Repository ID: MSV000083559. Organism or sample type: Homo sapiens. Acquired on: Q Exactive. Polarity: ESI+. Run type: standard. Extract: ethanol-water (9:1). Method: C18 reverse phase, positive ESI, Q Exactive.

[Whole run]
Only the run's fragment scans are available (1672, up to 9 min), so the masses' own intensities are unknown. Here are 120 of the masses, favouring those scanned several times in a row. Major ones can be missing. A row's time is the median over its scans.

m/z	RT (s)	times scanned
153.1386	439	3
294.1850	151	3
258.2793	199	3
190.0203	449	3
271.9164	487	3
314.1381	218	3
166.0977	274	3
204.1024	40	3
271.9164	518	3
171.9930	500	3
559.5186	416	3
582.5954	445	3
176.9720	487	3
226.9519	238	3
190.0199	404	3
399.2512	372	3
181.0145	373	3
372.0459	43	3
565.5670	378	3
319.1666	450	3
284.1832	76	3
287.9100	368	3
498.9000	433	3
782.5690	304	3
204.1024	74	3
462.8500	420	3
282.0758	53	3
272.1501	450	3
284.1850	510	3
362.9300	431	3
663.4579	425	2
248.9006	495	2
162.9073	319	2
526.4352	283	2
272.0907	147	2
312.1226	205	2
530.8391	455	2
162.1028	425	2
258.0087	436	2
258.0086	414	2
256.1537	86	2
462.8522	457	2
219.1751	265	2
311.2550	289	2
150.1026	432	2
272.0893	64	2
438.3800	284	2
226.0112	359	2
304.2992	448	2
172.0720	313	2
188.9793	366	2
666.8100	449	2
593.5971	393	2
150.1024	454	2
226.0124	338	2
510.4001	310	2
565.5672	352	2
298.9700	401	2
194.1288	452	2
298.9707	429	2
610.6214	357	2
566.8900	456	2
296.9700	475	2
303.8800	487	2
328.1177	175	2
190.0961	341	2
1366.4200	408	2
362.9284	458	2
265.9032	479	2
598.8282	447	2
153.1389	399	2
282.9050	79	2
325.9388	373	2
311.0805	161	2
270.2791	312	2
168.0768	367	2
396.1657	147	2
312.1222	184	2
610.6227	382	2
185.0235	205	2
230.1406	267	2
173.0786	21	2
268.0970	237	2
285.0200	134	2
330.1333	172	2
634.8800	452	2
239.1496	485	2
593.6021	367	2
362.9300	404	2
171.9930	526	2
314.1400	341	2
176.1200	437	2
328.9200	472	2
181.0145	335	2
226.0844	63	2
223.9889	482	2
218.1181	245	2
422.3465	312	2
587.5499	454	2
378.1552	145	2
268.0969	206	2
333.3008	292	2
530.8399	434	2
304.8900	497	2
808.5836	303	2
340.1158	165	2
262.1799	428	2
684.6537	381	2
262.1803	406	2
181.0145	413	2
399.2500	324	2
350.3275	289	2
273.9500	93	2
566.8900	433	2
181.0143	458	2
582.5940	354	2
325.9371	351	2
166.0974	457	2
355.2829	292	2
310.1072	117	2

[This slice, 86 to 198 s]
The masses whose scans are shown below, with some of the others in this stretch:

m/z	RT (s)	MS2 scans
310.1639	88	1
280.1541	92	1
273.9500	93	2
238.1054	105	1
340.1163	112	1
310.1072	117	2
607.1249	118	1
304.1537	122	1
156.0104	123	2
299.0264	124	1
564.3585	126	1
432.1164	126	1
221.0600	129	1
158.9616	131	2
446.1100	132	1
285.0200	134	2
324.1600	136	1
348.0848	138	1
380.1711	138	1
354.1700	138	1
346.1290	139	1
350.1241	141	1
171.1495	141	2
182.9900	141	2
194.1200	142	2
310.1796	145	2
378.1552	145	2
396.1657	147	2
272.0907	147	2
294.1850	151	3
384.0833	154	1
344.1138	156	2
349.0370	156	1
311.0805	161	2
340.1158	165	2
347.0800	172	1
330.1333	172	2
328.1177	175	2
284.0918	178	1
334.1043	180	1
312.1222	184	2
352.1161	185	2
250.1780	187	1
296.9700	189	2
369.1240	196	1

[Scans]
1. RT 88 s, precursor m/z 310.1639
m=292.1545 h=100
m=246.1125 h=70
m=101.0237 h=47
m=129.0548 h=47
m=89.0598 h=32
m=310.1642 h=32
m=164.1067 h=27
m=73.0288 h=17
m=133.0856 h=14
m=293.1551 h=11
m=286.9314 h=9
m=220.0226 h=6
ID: Ion formula C16H24NO5+; adduct and structure open. Estimated probability 0.99.
Assigned peaks: m/z 310.1642 C16H24NO5+ (precursor) | m/z 292.1545 C16H22NO4+ | m/z 246.1125 C14H16NO3+ | m/z 164.1067 C10H14NO+ | m/z 133.0856 C6H13O3+ | m/z 129.0548 C6H9O3+ | m/z 101.0237 C4H5O3+ | m/z 89.0598 C4H9O2+ | m/z 73.0288 C3H5O2+

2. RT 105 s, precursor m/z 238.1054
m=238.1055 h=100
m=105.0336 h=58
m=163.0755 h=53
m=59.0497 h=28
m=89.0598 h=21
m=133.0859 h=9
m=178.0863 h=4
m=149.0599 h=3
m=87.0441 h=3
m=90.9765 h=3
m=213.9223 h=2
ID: Ion formula C10H17NNaO4+; adduct and structure open. Another ion of the same compound would help confirm this. Estimated probability 0.95.
Assigned peaks: m/z 238.1055 C10H17NNaO4+ (precursor) | m/z 178.0863 C10H12NO2+ | m/z 163.0755 C10H11O2+ | m/z 149.0599 C9H9O2+ | m/z 133.0859 C6H13O3+ | m/z 105.0336 C7H5O+ | m/z 89.0598 C4H9O2+ | m/z 87.0441 C4H7O2+ | m/z 59.0497 C3H7O+

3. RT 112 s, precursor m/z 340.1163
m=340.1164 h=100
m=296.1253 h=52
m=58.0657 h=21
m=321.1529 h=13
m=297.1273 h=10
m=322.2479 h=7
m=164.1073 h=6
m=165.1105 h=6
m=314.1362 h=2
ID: Ion formula C17H19NNaO5+; adduct and structure open. Another ion of the same compound would help confirm this. Estimated probability 0.91.
Assigned peaks: m/z 340.1164 C17H19NNaO5+ (precursor) | m/z 296.1253 C16H19NNaO3+ | m/z 164.1073 C10H14NO+ | m/z 58.0657 C3H8N+

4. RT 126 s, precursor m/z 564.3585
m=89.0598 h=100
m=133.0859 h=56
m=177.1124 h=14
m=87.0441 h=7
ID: Ion formula C24H54NO13+; adduct and structure open. Estimated probability 1.00.
Assigned peaks: m/z 177.1124 C8H17O4+ | m/z 133.0859 C6H13O3+ | m/z 89.0598 C4H9O2+ | m/z 87.0441 C4H7O2+

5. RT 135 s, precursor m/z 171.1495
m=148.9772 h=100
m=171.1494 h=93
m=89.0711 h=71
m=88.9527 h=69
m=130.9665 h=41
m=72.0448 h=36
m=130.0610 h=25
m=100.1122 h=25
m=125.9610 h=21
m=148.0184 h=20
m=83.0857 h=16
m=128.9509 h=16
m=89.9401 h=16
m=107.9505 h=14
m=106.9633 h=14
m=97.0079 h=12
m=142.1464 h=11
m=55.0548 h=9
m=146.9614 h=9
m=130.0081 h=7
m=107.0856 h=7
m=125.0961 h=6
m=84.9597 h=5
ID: Ion C9H19N2O+, likely [M+H]+ of C9H18N2O; structure open. Some main peaks are unassigned, so the spectrum may be mixed.

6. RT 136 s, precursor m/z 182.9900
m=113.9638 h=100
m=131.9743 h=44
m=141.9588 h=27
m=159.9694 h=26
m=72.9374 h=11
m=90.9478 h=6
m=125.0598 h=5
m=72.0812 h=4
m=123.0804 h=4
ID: Reads as inorganic or metal-containing ion. A better scan would help confirm this. Estimated probability 0.78.

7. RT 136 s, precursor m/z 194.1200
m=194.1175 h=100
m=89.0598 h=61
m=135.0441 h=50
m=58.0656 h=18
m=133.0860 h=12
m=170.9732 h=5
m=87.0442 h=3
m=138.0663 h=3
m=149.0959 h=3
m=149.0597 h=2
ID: Ion C11H16NO2+, likely [M+H]+ of C11H15NO2; structure open. Estimated probability 0.87.
Assigned peaks: m/z 194.1175 C11H16NO2+ (precursor) | m/z 149.0959 C10H13O+ | m/z 149.0597 C9H9O2+ | m/z 135.0441 C8H7O2+ | m/z 87.0442 C4H7O2+ | m/z 58.0656 C3H8N+

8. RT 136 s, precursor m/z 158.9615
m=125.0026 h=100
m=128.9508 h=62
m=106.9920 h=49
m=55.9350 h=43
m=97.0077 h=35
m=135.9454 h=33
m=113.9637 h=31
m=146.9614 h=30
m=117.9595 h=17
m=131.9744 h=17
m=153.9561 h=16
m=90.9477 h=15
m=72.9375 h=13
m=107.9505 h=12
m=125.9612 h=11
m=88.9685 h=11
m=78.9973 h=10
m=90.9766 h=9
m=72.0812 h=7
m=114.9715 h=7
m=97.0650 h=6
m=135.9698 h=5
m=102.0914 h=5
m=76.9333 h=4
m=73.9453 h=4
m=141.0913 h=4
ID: Reads as salt cluster ion. Estimated probability 0.80.

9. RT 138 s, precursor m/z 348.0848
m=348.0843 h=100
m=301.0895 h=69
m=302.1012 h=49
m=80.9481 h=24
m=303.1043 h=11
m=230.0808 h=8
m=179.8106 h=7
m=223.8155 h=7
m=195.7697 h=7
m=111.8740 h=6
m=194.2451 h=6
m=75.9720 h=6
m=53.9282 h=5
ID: Tentative composition C18H15NNaO5+. Another ion of the same compound would help confirm this. Some main peaks are unassigned, so the spectrum may be mixed.

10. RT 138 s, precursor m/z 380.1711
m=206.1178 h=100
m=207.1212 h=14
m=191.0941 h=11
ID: Ion C19H26NO7+, likely [M+H]+ of C19H25NO7; structure open. Estimated probability 0.77.
Assigned peaks: m/z 206.1178 C12H16NO2+ | m/z 191.0941 C11H13NO2+•

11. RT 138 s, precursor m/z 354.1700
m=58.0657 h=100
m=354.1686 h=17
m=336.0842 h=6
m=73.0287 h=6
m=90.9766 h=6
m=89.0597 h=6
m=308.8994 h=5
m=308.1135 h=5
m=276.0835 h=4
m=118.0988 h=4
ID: Tentative composition C21H24NO4+. A better scan would help confirm this. Estimated probability 0.74.
Assigned peaks: m/z 354.1686 C21H24NO4+ (precursor) | m/z 73.0287 C3H5O2+ | m/z 58.0657 C3H8N+

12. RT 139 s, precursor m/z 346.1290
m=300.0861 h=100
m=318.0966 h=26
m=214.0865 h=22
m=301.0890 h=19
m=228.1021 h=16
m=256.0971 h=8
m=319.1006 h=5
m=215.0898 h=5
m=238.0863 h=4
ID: Ion C18H20NO6+, likely [M+H]+ of C18H19NO6; structure open. A better scan would help confirm this. Estimated probability 0.89.
Assigned peaks: m/z 318.0966 C16H16NO6+ | m/z 300.0861 C16H14NO5+ | m/z 256.0971 C15H14NO3+ | m/z 238.0863 C15H12NO2+ | m/z 228.1021 C14H14NO2+ | m/z 214.0865 C13H12NO2+

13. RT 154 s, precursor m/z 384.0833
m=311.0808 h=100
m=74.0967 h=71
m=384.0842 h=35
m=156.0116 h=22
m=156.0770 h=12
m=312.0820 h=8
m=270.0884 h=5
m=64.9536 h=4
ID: Ion C16H16F2N3O4S+; neutral C16H15F2N3O4S, RDBE 10; structure open.
Assigned peaks: m/z 384.0842 C16H16F2N3O4S+ (precursor) | m/z 311.0808 C15H15F2NO2S+• | m/z 156.0770 C6H10N3O2+ | m/z 156.0116 C6H6NO2S+ | m/z 74.0967 C4H12N+

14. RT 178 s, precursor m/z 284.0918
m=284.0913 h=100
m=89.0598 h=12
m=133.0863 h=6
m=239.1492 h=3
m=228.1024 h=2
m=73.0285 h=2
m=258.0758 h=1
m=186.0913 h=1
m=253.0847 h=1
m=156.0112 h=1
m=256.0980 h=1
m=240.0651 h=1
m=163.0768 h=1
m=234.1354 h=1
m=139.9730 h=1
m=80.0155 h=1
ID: Level 4: C16H14NO4+.
Assigned peaks: m/z 284.0913 C16H14NO4+ (precursor) | m/z 258.0758 C14H12NO4+ | m/z 256.0980 C15H14NO3+ | m/z 240.0651 C14H10NO3+ | m/z 228.1024 C14H14NO2+ | m/z 186.0913 C12H12NO+ | m/z 73.0285 C3H5O2+

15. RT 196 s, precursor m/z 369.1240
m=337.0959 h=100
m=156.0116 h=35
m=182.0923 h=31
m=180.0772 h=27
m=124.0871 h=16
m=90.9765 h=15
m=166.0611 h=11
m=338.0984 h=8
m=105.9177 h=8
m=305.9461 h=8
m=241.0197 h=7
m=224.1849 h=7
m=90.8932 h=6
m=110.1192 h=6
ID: Ion C15H21N4O5S+, likely [M+H]+ of C15H20N4O5S; structure open. Estimated probability 0.95. Likely class: Benzene and substituted derivatives.
Assigned peaks: m/z 337.0959 C14H17N4O4S+ | m/z 182.0923 C8H12N3O2+ | m/z 180.0772 C8H10N3O2+ | m/z 166.0611 C7H8N3O2+ | m/z 156.0116 C6H6NO2S+ | m/z 124.0871 C6H10N3+

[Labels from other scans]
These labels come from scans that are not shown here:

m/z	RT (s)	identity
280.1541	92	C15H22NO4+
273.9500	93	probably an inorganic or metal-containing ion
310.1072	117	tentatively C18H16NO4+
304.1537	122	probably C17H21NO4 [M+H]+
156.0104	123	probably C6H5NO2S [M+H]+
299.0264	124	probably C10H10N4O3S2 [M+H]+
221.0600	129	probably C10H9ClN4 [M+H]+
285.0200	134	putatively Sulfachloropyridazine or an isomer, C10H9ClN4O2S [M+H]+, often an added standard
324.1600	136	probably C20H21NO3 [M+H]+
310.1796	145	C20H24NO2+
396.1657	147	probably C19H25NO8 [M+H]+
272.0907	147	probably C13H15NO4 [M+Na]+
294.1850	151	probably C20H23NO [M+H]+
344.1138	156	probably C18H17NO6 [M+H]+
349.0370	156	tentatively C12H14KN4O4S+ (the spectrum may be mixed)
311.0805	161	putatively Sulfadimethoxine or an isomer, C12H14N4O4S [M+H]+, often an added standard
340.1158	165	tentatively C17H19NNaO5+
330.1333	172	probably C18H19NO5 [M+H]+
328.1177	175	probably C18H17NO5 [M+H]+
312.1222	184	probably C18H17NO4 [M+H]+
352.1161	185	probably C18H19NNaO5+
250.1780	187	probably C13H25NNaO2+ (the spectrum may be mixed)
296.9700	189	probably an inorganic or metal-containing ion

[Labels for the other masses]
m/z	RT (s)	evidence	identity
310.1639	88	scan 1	C16H24NO5+
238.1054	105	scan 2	probably C10H17NNaO4+
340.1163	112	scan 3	probably C17H19NNaO5+
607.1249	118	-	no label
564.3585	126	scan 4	C24H54NO13+
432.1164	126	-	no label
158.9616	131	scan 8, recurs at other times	probably a salt cluster ion (perhaps background, or a peak's tail)
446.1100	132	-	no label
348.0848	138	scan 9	tentatively C18H15NNaO5+ (the spectrum may be mixed)
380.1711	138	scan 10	probably C19H25NO7 [M+H]+
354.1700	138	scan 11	tentatively C21H24NO4+
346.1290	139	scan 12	probably C18H19NO6 [M+H]+
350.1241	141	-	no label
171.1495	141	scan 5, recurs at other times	probably C9H18N2O [M+H]+ (the spectrum may be mixed) (perhaps background, or a peak's tail)
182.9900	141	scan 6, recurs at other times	probably an inorganic or metal-containing ion (perhaps background, or a peak's tail)
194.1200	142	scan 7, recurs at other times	probably C11H15NO2 [M+H]+ (perhaps background, or a peak's tail)
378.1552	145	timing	probably [M+H-H2O]+ of the molecule that gives 396.1657 (C19H25NO8)
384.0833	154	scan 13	C16H16F2N3O4S+
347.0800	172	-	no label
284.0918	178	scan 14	C16H14NO4+
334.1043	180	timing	probably [M+Na]+ of the molecule that gives 312.1222 (C18H17NO4)
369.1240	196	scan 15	probably C15H20N4O5S [M+H]+

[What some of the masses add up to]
- At 147 s, 2 masses probably come from one molecule, C19H25NO8: 396.1657 [M+H]+ and 378.1552 [M+H-H2O]+.
- At 184 s, 2 masses probably come from one molecule, C18H17NO4: 312.1222 [M+H]+ and 334.1043 [M+Na]+.